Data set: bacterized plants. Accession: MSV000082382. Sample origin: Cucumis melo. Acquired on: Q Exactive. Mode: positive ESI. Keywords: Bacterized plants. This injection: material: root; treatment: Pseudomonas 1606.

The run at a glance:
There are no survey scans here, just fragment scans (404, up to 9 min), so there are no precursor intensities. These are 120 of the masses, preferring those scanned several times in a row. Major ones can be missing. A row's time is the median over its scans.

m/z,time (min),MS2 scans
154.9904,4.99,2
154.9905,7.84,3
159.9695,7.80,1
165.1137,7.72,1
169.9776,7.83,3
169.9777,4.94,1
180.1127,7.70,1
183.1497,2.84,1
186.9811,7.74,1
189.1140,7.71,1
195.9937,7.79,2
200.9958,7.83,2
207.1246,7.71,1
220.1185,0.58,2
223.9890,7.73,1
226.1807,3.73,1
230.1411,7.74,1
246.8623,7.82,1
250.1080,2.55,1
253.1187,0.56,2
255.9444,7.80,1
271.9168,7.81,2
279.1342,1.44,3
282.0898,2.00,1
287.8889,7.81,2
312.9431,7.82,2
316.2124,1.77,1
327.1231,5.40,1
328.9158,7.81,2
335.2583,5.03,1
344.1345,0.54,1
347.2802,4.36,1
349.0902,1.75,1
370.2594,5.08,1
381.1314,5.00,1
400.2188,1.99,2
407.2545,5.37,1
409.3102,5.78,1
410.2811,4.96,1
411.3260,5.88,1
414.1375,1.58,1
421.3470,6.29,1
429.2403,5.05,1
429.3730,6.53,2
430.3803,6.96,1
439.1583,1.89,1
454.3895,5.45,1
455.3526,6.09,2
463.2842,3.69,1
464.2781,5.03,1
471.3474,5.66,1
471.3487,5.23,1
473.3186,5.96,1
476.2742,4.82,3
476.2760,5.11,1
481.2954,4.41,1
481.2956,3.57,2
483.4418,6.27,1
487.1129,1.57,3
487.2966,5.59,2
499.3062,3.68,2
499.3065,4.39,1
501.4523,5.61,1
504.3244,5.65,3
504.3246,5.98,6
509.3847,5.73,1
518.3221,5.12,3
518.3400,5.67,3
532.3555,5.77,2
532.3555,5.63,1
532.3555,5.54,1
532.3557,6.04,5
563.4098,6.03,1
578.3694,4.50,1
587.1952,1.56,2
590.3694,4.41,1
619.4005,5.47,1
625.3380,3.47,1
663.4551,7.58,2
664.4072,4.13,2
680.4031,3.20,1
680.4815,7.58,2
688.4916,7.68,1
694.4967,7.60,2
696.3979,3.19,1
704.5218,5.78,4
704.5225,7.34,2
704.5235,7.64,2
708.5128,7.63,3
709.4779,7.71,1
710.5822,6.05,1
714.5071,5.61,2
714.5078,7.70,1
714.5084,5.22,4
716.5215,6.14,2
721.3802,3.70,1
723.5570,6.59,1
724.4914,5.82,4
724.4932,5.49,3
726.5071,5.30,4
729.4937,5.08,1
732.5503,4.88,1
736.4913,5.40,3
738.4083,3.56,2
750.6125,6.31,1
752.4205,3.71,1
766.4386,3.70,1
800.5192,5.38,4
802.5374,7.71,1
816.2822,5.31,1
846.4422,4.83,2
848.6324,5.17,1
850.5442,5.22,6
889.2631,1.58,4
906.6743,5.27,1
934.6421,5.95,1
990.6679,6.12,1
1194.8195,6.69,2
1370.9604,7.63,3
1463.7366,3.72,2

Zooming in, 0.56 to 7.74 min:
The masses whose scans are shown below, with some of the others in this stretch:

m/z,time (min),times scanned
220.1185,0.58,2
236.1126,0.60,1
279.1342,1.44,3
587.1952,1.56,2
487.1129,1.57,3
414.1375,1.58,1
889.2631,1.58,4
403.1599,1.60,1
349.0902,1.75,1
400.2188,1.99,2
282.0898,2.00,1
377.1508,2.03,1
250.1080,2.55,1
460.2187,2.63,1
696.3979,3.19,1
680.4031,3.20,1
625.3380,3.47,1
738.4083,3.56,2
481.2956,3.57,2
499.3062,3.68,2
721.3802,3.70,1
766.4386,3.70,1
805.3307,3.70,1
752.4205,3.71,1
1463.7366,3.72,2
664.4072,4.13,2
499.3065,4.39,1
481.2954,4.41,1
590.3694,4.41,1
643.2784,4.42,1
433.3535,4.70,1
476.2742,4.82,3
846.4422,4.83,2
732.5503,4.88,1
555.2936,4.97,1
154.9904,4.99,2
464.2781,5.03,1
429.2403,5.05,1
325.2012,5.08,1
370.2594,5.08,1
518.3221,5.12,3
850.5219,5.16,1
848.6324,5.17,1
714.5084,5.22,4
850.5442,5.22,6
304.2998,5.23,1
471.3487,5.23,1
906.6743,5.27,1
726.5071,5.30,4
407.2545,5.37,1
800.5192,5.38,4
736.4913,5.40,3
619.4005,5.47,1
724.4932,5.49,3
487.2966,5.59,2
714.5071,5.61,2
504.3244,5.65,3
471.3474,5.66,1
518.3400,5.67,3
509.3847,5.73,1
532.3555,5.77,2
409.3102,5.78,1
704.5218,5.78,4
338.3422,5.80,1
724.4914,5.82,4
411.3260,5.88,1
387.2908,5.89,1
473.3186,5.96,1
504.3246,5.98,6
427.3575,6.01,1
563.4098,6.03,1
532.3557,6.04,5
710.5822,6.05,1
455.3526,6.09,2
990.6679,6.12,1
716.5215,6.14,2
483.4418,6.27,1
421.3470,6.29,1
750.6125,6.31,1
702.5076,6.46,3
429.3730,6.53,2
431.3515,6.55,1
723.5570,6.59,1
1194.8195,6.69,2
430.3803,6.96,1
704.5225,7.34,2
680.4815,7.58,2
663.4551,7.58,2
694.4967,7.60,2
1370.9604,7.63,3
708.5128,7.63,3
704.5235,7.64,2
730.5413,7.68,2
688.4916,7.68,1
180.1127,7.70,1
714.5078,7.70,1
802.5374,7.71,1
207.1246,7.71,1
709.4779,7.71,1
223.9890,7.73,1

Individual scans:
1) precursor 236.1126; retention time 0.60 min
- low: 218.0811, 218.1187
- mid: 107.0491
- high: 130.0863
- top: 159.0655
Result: [M+NH4]+ of C9H14O6; best candidate, uncertain: triacetin, CC(=O)OCC(COC(C)=O)OC(C)=O.
Structure candidates for C9H14O6 [M+NH4]+, most likely first: triacetin, CC(=O)OCC(COC(C)=O)OC(C)=O 59%; 1,1-diacetyloxypropan-2-yl acetate, CC(=O)OC(C)C(OC(C)=O)OC(C)=O 4%; not listed 37%
Peaks: 159.0655: C7H11O4+ (C2H7NO2 lost); 107.0491: C7H7O+

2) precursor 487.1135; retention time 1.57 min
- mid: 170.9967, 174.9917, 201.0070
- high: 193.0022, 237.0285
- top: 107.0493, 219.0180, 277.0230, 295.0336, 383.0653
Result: Tentative formulas, best first: C17H29O12P2+, score 0.39. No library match.

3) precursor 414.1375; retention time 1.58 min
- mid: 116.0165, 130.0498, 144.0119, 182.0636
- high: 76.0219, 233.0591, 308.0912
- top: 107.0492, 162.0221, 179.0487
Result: Tentative composition C16H25NNaO10+. Another ion of the same compound would help confirm this.
Peaks: 179.0487: C13H7O+; 130.0498: C5H8NO3+; 107.0492: C7H7O+

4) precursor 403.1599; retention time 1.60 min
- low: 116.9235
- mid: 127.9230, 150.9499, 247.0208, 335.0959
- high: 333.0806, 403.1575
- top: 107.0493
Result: [M+Na]+ of C16H28O10; a weak lead is C=CC(C)(C)OC1OC(COC2OCC(O)(CO)C2O)C(O)C(O)C1O or something close to it. This scan alone may not settle the call.
Structure candidates for C16H28O10 [M+Na]+, most likely first: C=CC(C)(C)OC1OC(COC2OCC(O)(CO)C2O)C(O)C(O)C1O 8%; Prenyl apiosyl-(1->6)-glucoside, CC(C)=CCOC1OC(COC2OCC(O)(CO)C2O)C(O)C(O)C1O 4%; Pentose-Hexose + C5H9, CC(C)=CCOC1OC(COC2OCC(O)C(O)C2O)C(O)C(O)C1O 3%; not listed 85%
Peaks: 403.1575: C16H28NaO10+ precursor; 335.0959: C11H20NaO10+ (C5H8 lost); 333.0806: C11H18NaO10+ (C5H10 lost); 107.0493: C7H7O+

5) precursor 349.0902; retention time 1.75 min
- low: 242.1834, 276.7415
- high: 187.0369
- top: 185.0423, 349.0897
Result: Ion C15H18NaO8+, likely [M+Na]+ of C15H18O8; structure open.
Structure candidates for C15H18O8 [M+Na]+, most likely first: Coumaroyl Hexoside, O=C(C=Cc1ccc(O)cc1)OC1OC(CO)C(O)C(O)C1O 35%; O=C(O)C=Cc1ccc(OC2OC(CO)C(O)C(O)C2O)cc1 14%; O=C(O)C=Cc1ccccc1OC1OC(CO)C(O)C(O)C1O 7%; O=C(C=C(O)c1ccccc1)OC1OC(CO)C(O)C(O)C1O 3%; not listed 41%
Peaks: 349.0897: C15H18NaO8+ precursor; 187.0369: C9H8NaO3+; 185.0423: C6H10NaO5+

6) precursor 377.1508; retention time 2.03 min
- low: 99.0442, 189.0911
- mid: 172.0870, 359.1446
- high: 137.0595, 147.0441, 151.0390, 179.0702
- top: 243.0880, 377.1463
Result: Tentative formulas, best first: C22H21N2O4+, score 0.45. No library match.

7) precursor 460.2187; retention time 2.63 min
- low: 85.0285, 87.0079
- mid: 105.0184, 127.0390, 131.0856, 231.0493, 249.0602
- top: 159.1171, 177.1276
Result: Tentative composition C19H35NNaO10+. This scan alone may not settle the call.
Peaks: 249.0602: C9H13O8+; 231.0493: C9H11O7+; 177.1276: C12H17O+; 159.1171: C12H15+; 131.0856: C10H11+; 127.0390: C6H7O3+; 105.0184: C3H5O4+

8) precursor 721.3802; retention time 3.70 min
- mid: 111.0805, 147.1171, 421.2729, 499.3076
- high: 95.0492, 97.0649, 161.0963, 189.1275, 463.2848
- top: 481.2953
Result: Putatively Cucurbitacin B 2-O-beta-D-glucoside (C38H56O13, [M+H]+): CC(=O)OC(C)(C)C=CC(=O)C(C)(O)C1C(O)CC2(C)C3CC=C4C(CC(OC5OC(CO)C(O)C(O)C5O)C(=O)C4(C)C)C3(C)C(=O)CC12C A positional isomer or stereoisomer could give the same spectrum.
Peaks: 499.3076: C30H43O6+; 481.2953: C30H41O5+; 463.2848: C30H39O4+; 421.2729: C28H37O3+; 189.1275: C13H17O+; 161.0963: C11H13O+; 147.1171: C11H15+; 111.0805: C7H11O+; 97.0649: C6H9O+; 95.0492: C6H7O+

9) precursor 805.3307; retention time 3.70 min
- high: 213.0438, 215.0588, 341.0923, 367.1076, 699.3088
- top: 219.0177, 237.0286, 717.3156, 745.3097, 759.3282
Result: Losses from the precursor: CH2O2 to 759.3282, C2H4O2 to 745.3097. Formula: undetermined. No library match.

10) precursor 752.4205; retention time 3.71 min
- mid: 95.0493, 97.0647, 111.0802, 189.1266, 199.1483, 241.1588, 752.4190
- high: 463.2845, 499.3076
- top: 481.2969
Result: Ion C39H62NO13+, likely [M+NH4]+ of C39H58O13; structure open. Class: Steroids and steroid derivatives.
Peaks: 752.4190: C39H62NO13+ precursor; 499.3076: C30H43O6+; 481.2969: C30H41O5+; 241.1588: C17H21O+; 199.1483: C15H19+; 189.1266: C13H17O+; 111.0802: C7H11O+; 97.0647: C6H9O+; 95.0493: C6H7O+

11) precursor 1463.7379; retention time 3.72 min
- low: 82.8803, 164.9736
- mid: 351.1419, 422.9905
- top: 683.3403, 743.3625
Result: Comes out with scan 8, and the two masses fit one molecule, C38H56O13, as [M+H]+ there and [2M+Na]+ here. The ion is then C76H112NaO26+.

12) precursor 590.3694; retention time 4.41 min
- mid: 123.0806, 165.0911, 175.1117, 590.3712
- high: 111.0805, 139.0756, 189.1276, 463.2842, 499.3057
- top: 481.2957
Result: [M+NH4]+ of C33H48O8; best candidate, uncertain: CCC(=O)OC(C)(C)C=CC(=O)C(C)(O)C1C(O)CC2(C)C3CC=C4C(CC(O)C(=O)C4(C)C)C3(C)C(=O)CC12C.
Structure candidates for C33H48O8 [M+NH4]+, most likely first: CCC(=O)OC(C)(C)C=CC(=O)C(C)(O)C1C(O)CC2(C)C3CC=C4C(CC(O)C(=O)C4(C)C)C3(C)C(=O)CC12C 62%; not listed 38%
Peaks: 590.3712: C33H52NO8+ precursor; 499.3057: C30H43O6+ (C3H9NO2 lost); 481.2957: C30H41O5+; 463.2842: C30H39O4+; 189.1276: C13H17O+; 175.1117: C12H15O+; 165.0911: C10H13O2+; 139.0756: C8H11O2+; 123.0806: C8H11O+; 111.0805: C7H11O+

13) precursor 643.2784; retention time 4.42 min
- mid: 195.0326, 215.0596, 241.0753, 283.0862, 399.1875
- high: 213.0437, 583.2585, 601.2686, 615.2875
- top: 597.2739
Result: Losses from the precursor: C2H2O to 601.2686, CH2O2 to 597.2739, C2H4O2 to 583.2585. Formula: undetermined. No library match.

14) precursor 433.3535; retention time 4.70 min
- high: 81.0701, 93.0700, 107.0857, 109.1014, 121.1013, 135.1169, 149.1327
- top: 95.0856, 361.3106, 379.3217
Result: Ion C24H49O6+, likely [M+H]+ of C24H48O6; structure open.
Structure candidates for C24H48O6 [M+H]+, most likely first: CCCCCCCC(O)C(O)CCC(O)C(O)CCCCCCCCCCC(=O)O (in silico) 6%; Tetrasclerol F, CCCCCCCCCC(O)C(O)CCC(O)C(O)CCCCCCCCC(=O)O 4%; not listed 90%
Peaks: 379.3217: C24H43O3+ (3 H2O lost); 361.3106: C24H41O2+; 149.1327: C11H17+; 135.1169: C10H15+; 121.1013: C9H13+; 109.1014: C8H13+; 107.0857: C8H11+; 95.0856: C7H11+; 93.0700: C7H9+; 81.0701: C6H9+

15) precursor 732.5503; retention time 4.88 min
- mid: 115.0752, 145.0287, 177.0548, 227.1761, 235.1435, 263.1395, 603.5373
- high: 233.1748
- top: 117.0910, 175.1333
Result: [M+NH4]+ of C36H74O13; best candidate, uncertain: PPG (12), CC(O)COC(C)COC(C)COC(C)COC(C)COC(C)COC(C)COC(C)COC(C)COC(C)COC(C)COC(C)CO.
Structure candidates for C36H74O13 [M+NH4]+, most likely first: PPG (12), CC(O)COC(C)COC(C)COC(C)COC(C)COC(C)COC(C)COC(C)COC(C)COC(C)COC(C)COC(C)CO 66%; not listed 34%
Peaks: 233.1748: C12H25O4+; 177.0548: C10H9O3+; 175.1333: C9H19O3+; 145.0287: C9H5O2+; 117.0910: C6H13O2+; 115.0752: C6H11O2+

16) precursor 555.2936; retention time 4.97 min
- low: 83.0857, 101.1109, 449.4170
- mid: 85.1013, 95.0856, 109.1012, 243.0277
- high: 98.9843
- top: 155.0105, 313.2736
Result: Likely the lipid LPI 16:0 (C25H49O12P, [M+H-H2O]+).
Peaks: 313.2736: C19H37O3+; 243.0277: C6H12O8P+; 155.0105: C3H8O5P+; 109.1012: C8H13+; 98.9843: H4O4P+; 95.0856: C7H11+; 85.1013: C6H13+

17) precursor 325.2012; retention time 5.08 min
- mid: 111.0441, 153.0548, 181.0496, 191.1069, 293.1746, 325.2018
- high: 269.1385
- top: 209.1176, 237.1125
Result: Ion C18H29O5+, likely [M+H]+ of C18H28O5; structure open.
Peaks: 325.2018: C18H29O5+ precursor; 293.1746: C17H25O4+ (CH4O lost); 269.1385: C14H21O5+ (C4H8 lost); 237.1125: C13H17O4+ (C5H12O lost); 209.1176: C12H17O3+; 191.1069: C12H15O2+; 181.0496: C9H9O4+; 153.0548: C8H9O3+; 111.0441: C6H7O2+

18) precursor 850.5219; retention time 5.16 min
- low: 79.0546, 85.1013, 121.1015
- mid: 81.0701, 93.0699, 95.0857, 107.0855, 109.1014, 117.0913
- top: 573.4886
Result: Ion C44H78NNaO11P+, likely [M+Na]+ of C44H78NO11P; structure open. Class: Glycerophospholipids. This scan alone may not settle the call.
Structure candidates for C44H78NO11P [M+Na]+, most likely first: CCCCCC=CCC1C(=CC2OC2CCCC(=O)OC(COC(=O)CCCCCCCCCCCCCCC)COP(=O)([O-])OCC[N+](C)(C)C)C(=O)CC1O 23%; CCCCCC=CCC=CCCCCCCCC(=O)OCC(COP(=O)([O-])OCC[N+](C)(C)C)OC(=O)CC=CCC1C(O)CC(O)C1C=CC(O)CCCCC 6%; CCCCCC=CCC=CCCCCCCCC(=O)OC(COC(=O)CC=CCC1C(O)CC(O)C1C=CC(O)CCCCC)COP(=O)([O-])OCC[N+](C)(C)C 5%; not listed 66%
Peaks: 117.0913: C6H13O2+; 109.1014: C8H13+; 107.0855: C8H11+; 95.0857: C7H11+; 93.0699: C7H9+; 81.0701: C6H9+

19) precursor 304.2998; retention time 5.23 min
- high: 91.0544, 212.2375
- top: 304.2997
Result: [M]+ of C21H38N: Benzododecinium, CCCCCCCCCCCC[N+](C)(C)Cc1ccccc1, or an isomer much like it.
Peaks: 304.2997: C21H38N+ precursor; 212.2375: C14H30N+ (C7H8 lost); 91.0544: C7H7+

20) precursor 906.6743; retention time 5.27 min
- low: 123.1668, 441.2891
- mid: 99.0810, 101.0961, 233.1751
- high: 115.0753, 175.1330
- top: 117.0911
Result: Likely CC(O)COC(C)COC(C)COC(C)COC(C)COC(C)COC(C)COC(C)COC(C)COC(C)COC(C)COC(C)COC(C)COC(C)COC(C)CO (C45H92O16, [M+NH4]+). Class: Organooxygen compounds.
Structure candidates for C45H92O16 [M+NH4]+, most likely first: CC(O)COC(C)COC(C)COC(C)COC(C)COC(C)COC(C)COC(C)COC(C)COC(C)COC(C)COC(C)COC(C)COC(C)COC(C)CO 76%; not listed 24%
Peaks: 233.1751: C12H25O4+; 175.1330: C9H19O3+; 117.0911: C6H13O2+; 115.0753: C6H11O2+; 101.0961: C6H13O+; 99.0810: C6H11O+

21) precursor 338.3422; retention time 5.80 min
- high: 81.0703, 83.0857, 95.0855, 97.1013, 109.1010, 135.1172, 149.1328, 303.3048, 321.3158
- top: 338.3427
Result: Lipid FA 22:1 amide (C22H43NO, [M+H]+); chains and positions are not fixed.
Peaks: 338.3427: C22H44NO+ precursor; 321.3158: C22H41O+ (NH3 lost); 303.3048: C22H39+ (H2O + NH3 lost); 149.1328: C11H17+; 135.1172: C10H15+; 109.1010: C8H13+; 97.1013: C7H13+; 95.0855: C7H11+; 83.0857: C6H11+; 81.0703: C6H9+

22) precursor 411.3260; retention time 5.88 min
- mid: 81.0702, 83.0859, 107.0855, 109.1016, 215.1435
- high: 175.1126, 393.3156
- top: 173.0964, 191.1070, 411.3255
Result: The ion is C28H43O2+. Class: Steroids and steroid derivatives.
Peaks: 411.3255: C28H43O2+ precursor; 393.3156: C28H41O+ (H2O lost); 215.1435: C15H19O+; 191.1070: C12H15O2+; 175.1126: C12H15O+; 173.0964: C12H13O+; 109.1016: C8H13+; 107.0855: C8H11+; 83.0859: C6H11+; 81.0702: C6H9+

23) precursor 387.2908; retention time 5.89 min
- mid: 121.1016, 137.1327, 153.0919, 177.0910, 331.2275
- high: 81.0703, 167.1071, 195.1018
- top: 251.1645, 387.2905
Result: Ion C25H39O3+, likely [M+H]+ of C25H38O3; structure open.
Structure candidates for C25H38O3 [M+H]+, most likely first: CC(C)CC(CC1=CCC2CC1C2(C)C)C1C(=O)C(C)(C)C(=O)C(C)(C)C1=O 15%; C=CC1(CCC=C(C)C)CC(CC(C)C)C2=C(O1)C(C)(C)C(=O)C(C)(C)C2=O 9%; CC(C)CC1CC2(CCC3CC2C3(C)C)OC2=C1C(=O)C(C)(C)C(=O)C2(C)C 8%; CC(C)CC1CC2(CC3CC(C2)C3(C)C)OC2=C1C(=O)C(C)(C)C(=O)C2(C)C 6%; CC(C)CC1C2=C(OC3(C)C=CC(C(C)C)CC13)C(C)(C)C(=O)C(C)(C)C2=O 5%; not listed 57%
Peaks: 387.2905: C25H39O3+ precursor; 331.2275: C21H31O3+ (C4H8 lost); 251.1645: C15H23O3+; 195.1018: C11H15O3+; 177.0910: C11H13O2+; 167.1071: C10H15O2+; 153.0919: C9H13O2+; 137.1327: C10H17+; 121.1016: C9H13+; 81.0703: C6H9+

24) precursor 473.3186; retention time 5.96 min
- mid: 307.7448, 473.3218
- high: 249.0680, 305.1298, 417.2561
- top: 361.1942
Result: Ion C29H46O3P+, likely [M+H]+ of C29H45O3P; structure open.
Structure candidates for C29H45O3P [M+H]+, most likely first: CC(C)(C)c1ccc(OP(C)(=O)Oc2ccc(C(C)(C)C)cc2C(C)(C)C)c(C(C)(C)C)c1 25%; bis(2,4-ditert-butylphenyl) methyl phosphite, COP(Oc1ccc(C(C)(C)C)cc1C(C)(C)C)Oc1ccc(C(C)(C)C)cc1C(C)(C)C 14%; Cc1cc(C(C)(C)C)c(OP(O)Oc2ccc(C(C)(C)C)cc2C(C)(C)C)c(C(C)(C)C)c1 11%; not listed 50%
Peaks: 473.3218: C29H46O3P+ precursor; 417.2561: C25H38O3P+ (C4H8 lost); 361.1942: C21H30O3P+; 305.1298: C17H22O3P+; 249.0680: C13H14O3P+

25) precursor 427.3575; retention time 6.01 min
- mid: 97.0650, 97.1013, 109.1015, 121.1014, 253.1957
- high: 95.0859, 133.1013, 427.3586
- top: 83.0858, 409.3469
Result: The ion is C29H47O2+.
Peaks: 427.3586: C29H47O2+ precursor; 409.3469: C29H45O+ (H2O lost); 253.1957: C19H25+; 133.1013: C10H13+; 121.1014: C9H13+; 109.1015: C8H13+; 97.1013: C7H13+; 97.0650: C6H9O+; 95.0859: C7H11+; 83.0858: C6H11+

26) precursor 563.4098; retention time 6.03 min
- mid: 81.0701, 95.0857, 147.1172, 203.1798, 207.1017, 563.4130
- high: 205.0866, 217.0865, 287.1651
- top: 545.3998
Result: The ion is C37H55O4+.
Peaks: 563.4130: C37H55O4+ precursor; 545.3998: C37H53O3+ (H2O lost); 287.1651: C18H23O3+; 217.0865: C13H13O3+; 207.1017: C12H15O3+; 205.0866: C12H13O3+; 203.1798: C15H23+; 147.1172: C11H15+; 95.0857: C7H11+; 81.0701: C6H9+

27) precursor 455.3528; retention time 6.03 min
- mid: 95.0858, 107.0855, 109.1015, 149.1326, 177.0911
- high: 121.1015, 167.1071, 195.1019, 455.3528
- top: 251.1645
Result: The ion is C30H47O3+.
Structure candidates for C30H46O3 [M+H]+, most likely first: CC1=CCCC2(CC(CC(C)C)C3=C(O2)C(C)(C)C(=O)C(C)(C)C3=O)C2CC(C)(C)C2CC1 20%; C=C1CCCC2(C)OC3=C(C(=O)C(C)(C)C(=O)C3(C)C)C(CC(C)C)C2CC2C1CC2(C)C 16%; CC(C)CC1C2=C(OC3(C)C=C4C(C(C)C)CCC(C)C4CC13)C(C)(C)C(=O)C(C)(C)C2=O 12%; C=C1CCC2C(CC(C)C)C3=C(OC2(C)CCC2C1CC2(C)C)C(C)(C)C(=O)C(C)(C)C3=O 7%; not listed 45%
Peaks: 455.3528: C30H47O3+ precursor; 251.1645: C15H23O3+; 195.1019: C11H15O3+; 177.0911: C11H13O2+; 167.1071: C10H15O2+; 149.1326: C11H17+; 121.1015: C9H13+; 109.1015: C8H13+; 107.0855: C8H11+; 95.0858: C7H11+

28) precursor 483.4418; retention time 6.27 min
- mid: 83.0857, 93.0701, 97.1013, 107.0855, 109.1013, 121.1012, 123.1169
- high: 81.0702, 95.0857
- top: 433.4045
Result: Ion C30H59O4+, likely [M+H]+ of C30H58O4; structure open.
Peaks: 433.4045: C29H53O2+; 123.1169: C9H15+; 121.1012: C9H13+; 109.1013: C8H13+; 107.0855: C8H11+; 97.1013: C7H13+; 95.0857: C7H11+; 93.0701: C7H9+; 83.0857: C6H11+; 81.0702: C6H9+

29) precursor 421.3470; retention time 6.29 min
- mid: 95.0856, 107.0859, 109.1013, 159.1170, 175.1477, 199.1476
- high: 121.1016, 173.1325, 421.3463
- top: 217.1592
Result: The ion is C30H45O+.
Peaks: 421.3463: C30H45O+ precursor; 217.1592: C15H21O+; 199.1476: C15H19+; 175.1477: C13H19+; 173.1325: C13H17+; 159.1170: C12H15+; 121.1016: C9H13+; 109.1013: C8H13+; 107.0859: C8H11+; 95.0856: C7H11+

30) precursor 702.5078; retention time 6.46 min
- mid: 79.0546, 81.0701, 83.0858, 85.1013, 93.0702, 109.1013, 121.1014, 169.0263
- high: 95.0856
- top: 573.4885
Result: The ion is C38H73NO8P+.
Peaks: 573.4885: C37H65O4+; 169.0263: C4H10O5P+; 121.1014: C9H13+; 109.1013: C8H13+; 95.0856: C7H11+; 93.0702: C7H9+; 85.1013: C6H13+; 83.0858: C6H11+; 81.0701: C6H9+; 79.0546: C6H7+

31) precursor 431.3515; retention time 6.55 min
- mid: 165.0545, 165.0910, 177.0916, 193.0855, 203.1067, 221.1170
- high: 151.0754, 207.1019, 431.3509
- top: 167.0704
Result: The ion is C28H47O3+.
Peaks: 431.3509: C28H47O3+ precursor; 221.1170: C13H17O3+; 207.1019: C12H15O3+; 203.1067: C13H15O2+; 193.0855: C11H13O3+; 177.0916: C11H13O2+; 167.0704: C9H11O3+; 165.0910: C10H13O2+; 165.0545: C9H9O3+; 151.0754: C9H11O2+

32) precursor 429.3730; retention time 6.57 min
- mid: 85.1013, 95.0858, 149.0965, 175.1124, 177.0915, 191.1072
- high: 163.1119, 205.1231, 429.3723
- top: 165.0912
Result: The ion is C29H49O2+.
Peaks: 429.3723: C29H49O2+ precursor; 205.1231: C13H17O2+; 191.1072: C12H15O2+; 177.0915: C11H13O2+; 175.1124: C12H15O+; 165.0912: C10H13O2+; 163.1119: C11H15O+; 149.0965: C10H13O+; 95.0858: C7H11+; 85.1013: C6H13+

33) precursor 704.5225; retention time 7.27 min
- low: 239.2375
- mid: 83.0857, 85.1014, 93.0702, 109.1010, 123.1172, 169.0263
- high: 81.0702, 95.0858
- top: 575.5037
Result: The ion is C38H75NO8P+. Class: Glycerophospholipids.
Peaks: 575.5037: C37H67O4+; 169.0263: C4H10O5P+; 123.1172: C9H15+; 109.1010: C8H13+; 95.0858: C7H11+; 93.0702: C7H9+; 85.1014: C6H13+; 83.0857: C6H11+; 81.0702: C6H9+

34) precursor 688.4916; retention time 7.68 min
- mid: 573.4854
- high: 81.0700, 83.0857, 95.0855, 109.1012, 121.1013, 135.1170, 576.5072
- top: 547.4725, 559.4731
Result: The ion is C37H71NO8P+.
Peaks: 559.4731: C36H63O4+; 547.4725: C35H63O4+; 135.1170: C10H15+; 121.1013: C9H13+; 109.1012: C8H13+; 95.0855: C7H11+; 83.0857: C6H11+; 81.0700: C6H9+

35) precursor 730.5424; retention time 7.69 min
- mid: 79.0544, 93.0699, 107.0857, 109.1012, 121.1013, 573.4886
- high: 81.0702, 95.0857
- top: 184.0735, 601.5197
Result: [M+H]+ of PC 32:2, C40H76NO8P (rule-based lipid annotation).
Peaks: 601.5197: C39H69O4+; 573.4886: C37H65O4+; 184.0735: C5H15NO4P+; 121.1013: C9H13+; 109.1012: C8H13+; 107.0857: C8H11+; 95.0857: C7H11+; 93.0699: C7H9+; 81.0702: C6H9+; 79.0544: C6H7+

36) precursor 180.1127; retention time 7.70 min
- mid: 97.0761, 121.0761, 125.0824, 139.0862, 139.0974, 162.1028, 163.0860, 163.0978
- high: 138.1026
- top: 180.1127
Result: The ion is C9H14N3O+.
Peaks: 180.1127: C9H14N3O+ precursor; 163.0860: C9H11N2O+ (NH3 lost); 162.1028: C9H12N3+ (H2O lost); 139.0862: C7H11N2O+ (C2H3N lost); 138.1026: C7H12N3+ (C2H2O lost); 121.0761: C7H9N2+ (C2H5NO lost); 97.0761: C5H9N2+ (C4H5NO lost)

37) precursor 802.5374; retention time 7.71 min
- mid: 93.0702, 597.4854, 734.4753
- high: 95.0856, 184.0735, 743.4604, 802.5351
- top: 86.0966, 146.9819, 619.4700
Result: Lipid PC 36:5 (C44H78NO8P, [M+Na]+); chains and positions are not fixed.
Peaks: 802.5351: C44H78NNaO8P+ precursor; 743.4604: C41H69NaO8P+ (C3H9N lost); 146.9819: C2H5NaO4P+; 95.0856: C7H11+; 93.0702: C7H9+; 86.0966: C5H12N+

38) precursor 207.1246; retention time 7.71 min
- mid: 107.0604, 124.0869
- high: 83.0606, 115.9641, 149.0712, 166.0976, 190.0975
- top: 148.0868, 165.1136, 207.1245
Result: The ion is C10H15N4O+.
Peaks: 207.1245: C10H15N4O+ precursor; 190.0975: C10H12N3O+ (NH3 lost); 166.0976: C8H12N3O+ (C2H3N lost); 165.1136: C8H13N4+ (C2H2O lost); 149.0712: C8H9N2O+ (C2H6N2 lost); 148.0868: C8H10N3+ (C2H5NO lost); 124.0869: C6H10N3+ (C4H5NO lost); 107.0604: C6H7N2+; 83.0606: C4H7N2+

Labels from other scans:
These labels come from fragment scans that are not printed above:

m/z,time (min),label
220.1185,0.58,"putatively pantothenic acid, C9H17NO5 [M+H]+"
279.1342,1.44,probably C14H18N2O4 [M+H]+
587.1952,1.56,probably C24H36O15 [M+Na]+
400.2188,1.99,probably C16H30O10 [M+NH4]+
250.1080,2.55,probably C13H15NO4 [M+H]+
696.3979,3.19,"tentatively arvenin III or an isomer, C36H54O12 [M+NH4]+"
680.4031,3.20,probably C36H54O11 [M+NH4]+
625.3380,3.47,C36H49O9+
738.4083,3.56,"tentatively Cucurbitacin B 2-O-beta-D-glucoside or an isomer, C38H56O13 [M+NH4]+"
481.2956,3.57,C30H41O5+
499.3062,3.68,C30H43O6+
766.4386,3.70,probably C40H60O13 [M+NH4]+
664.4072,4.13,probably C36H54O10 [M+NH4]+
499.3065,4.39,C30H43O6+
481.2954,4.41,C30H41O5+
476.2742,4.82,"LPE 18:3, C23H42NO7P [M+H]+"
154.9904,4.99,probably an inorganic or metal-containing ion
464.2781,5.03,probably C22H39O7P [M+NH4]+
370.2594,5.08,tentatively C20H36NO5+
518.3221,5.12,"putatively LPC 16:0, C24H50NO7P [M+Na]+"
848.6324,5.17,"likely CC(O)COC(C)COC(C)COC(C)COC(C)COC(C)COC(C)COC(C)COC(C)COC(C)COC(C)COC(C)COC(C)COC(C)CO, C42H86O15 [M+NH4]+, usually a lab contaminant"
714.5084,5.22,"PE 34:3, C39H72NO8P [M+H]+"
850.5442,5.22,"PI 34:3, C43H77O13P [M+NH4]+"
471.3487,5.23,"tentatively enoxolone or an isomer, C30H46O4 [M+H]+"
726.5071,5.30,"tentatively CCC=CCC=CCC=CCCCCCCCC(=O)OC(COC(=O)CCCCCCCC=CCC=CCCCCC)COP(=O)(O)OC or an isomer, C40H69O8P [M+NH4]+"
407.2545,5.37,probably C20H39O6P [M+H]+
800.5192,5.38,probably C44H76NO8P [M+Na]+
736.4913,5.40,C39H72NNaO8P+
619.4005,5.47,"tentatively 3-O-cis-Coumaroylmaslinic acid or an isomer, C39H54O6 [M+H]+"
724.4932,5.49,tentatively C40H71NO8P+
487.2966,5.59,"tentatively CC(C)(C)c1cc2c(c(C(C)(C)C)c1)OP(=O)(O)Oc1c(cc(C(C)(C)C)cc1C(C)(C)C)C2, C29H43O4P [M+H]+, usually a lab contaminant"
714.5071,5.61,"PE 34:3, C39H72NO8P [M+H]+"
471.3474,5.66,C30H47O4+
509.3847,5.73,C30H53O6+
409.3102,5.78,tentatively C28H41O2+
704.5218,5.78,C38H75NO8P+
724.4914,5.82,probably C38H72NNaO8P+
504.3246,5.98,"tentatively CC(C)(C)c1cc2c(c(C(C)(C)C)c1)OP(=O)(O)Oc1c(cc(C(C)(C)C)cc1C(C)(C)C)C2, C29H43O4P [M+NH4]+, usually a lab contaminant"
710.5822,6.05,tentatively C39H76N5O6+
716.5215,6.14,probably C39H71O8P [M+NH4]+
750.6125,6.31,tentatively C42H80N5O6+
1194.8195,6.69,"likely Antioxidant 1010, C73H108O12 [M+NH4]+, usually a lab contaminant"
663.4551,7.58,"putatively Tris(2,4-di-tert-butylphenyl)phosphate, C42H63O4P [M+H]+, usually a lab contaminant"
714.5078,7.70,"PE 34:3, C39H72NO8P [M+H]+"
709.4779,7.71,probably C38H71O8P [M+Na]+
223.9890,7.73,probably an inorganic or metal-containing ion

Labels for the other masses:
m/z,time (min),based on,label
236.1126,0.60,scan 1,"tentatively triacetin, C9H14O6 [M+NH4]+"
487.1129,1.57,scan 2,unlabelled
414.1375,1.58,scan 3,tentatively C16H25NNaO10+
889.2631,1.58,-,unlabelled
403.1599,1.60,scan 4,"tentatively C=CC(C)(C)OC1OC(COC2OCC(O)(CO)C2O)C(O)C(O)C1O or an isomer, C16H28O10 [M+Na]+"
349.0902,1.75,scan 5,probably C15H18O8 [M+Na]+
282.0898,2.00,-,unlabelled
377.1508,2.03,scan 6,unlabelled
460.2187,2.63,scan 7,tentatively C19H35NNaO10+
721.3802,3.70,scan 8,"putatively Cucurbitacin B 2-O-beta-D-glucoside or an isomer, C38H56O13 [M+H]+"
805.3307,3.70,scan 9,unlabelled
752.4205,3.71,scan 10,probably C39H58O13 [M+NH4]+
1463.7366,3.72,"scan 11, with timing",probably [2M+Na]+ of the molecule that gives 721.3802 (putatively Cucurbitacin B 2-O-beta-D-glucoside or an isomer)
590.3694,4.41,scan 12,"tentatively CCC(=O)OC(C)(C)C=CC(=O)C(C)(O)C1C(O)CC2(C)C3CC=C4C(CC(O)C(=O)C4(C)C)C3(C)C(=O)CC12C, C33H48O8 [M+NH4]+"
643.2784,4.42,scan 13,unlabelled
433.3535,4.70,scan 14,probably C24H48O6 [M+H]+
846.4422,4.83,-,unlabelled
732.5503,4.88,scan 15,"tentatively PPG (12), C36H74O13 [M+NH4]+, usually a lab contaminant"
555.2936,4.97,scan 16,"likely LPI 16:0, C25H49O12P [M+H-H2O]+"
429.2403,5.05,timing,probably [M+H-H2O]+ of the molecule that gives 464.2781 (C22H39O7P)
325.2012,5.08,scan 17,probably C18H28O5 [M+H]+
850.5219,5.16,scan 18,probably C44H78NO11P [M+Na]+
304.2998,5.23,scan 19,"Benzododecinium or an isomer, C21H38N [M]+, usually a lab contaminant"
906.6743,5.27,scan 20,"likely CC(O)COC(C)COC(C)COC(C)COC(C)COC(C)COC(C)COC(C)COC(C)COC(C)COC(C)COC(C)COC(C)COC(C)COC(C)CO, C45H92O16 [M+NH4]+, usually a lab contaminant"
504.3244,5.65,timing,"probably [M+NH4]+ of the molecule that gives 487.2966 (C29H43O4P), usually a lab contaminant"
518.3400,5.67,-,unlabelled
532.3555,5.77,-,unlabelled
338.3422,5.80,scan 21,"FA 22:1 amide, C22H43NO [M+H]+, usually a lab contaminant"
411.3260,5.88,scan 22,C28H43O2+
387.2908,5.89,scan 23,probably C25H38O3 [M+H]+
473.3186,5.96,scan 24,probably C29H45O3P [M+H]+
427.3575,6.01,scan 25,C29H47O2+
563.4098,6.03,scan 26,C37H55O4+
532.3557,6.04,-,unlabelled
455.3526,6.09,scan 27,C30H47O3+
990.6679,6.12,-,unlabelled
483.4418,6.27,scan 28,probably C30H58O4 [M+H]+
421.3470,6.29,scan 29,C30H45O+
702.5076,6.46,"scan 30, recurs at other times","C38H73NO8P+ (perhaps background, or a peak's tail)"
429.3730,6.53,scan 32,C29H49O2+
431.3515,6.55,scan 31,C28H47O3+
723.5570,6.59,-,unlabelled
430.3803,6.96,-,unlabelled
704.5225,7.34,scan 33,C38H75NO8P+
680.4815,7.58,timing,"probably [M+NH4]+ of the molecule that gives 663.4551 (putatively Tris(2,4-di-tert-butylphenyl)phosphate), usually a lab contaminant"
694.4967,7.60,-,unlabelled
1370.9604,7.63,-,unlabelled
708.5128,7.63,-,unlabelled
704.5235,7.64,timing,probably [M+NH4]+ of the molecule that gives 709.4779 (C38H71O8P)
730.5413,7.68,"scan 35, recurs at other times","PC 32:2, C40H76NO8P [M+H]+ (perhaps background, or a peak's tail)"
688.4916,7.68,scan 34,C37H71NO8P+
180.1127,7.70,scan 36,C9H14N3O+
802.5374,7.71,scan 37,"PC 36:5, C44H78NO8P [M+Na]+"
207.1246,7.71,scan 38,C10H15N4O+

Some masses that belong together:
- At 3.70 min, 2 masses probably come from one molecule, putatively Cucurbitacin B 2-O-beta-D-glucoside or an isomer (C38H56O13): 721.3802 [M+H]+ and 1463.7366 [2M+Na]+.
- At 5.03 min, 2 masses probably come from one molecule, C22H39O7P: 464.2781 [M+NH4]+ and 429.2403 [M+H-H2O]+.
- At 5.59 min, 2 masses probably come from one molecule, tentatively CC(C)(C)c1cc2c(c(C(C)(C)C)c1)OP(=O)(O)Oc1c(cc(C(C)(C)C)cc1C(C)(C)C)C2 (C29H43O4P), usually a lab contaminant: 487.2966 [M+H]+ and 504.3244 [M+NH4]+.
- At 7.58 min, 2 masses probably come from one molecule, putatively Tris(2,4-di-tert-butylphenyl)phosphate (C42H63O4P), usually a lab contaminant: 663.4551 [M+H]+ and 680.4815 [M+NH4]+.
- At 7.71 min, 2 masses probably come from one molecule, C38H71O8P: 709.4779 [M+Na]+ and 704.5235 [M+NH4]+.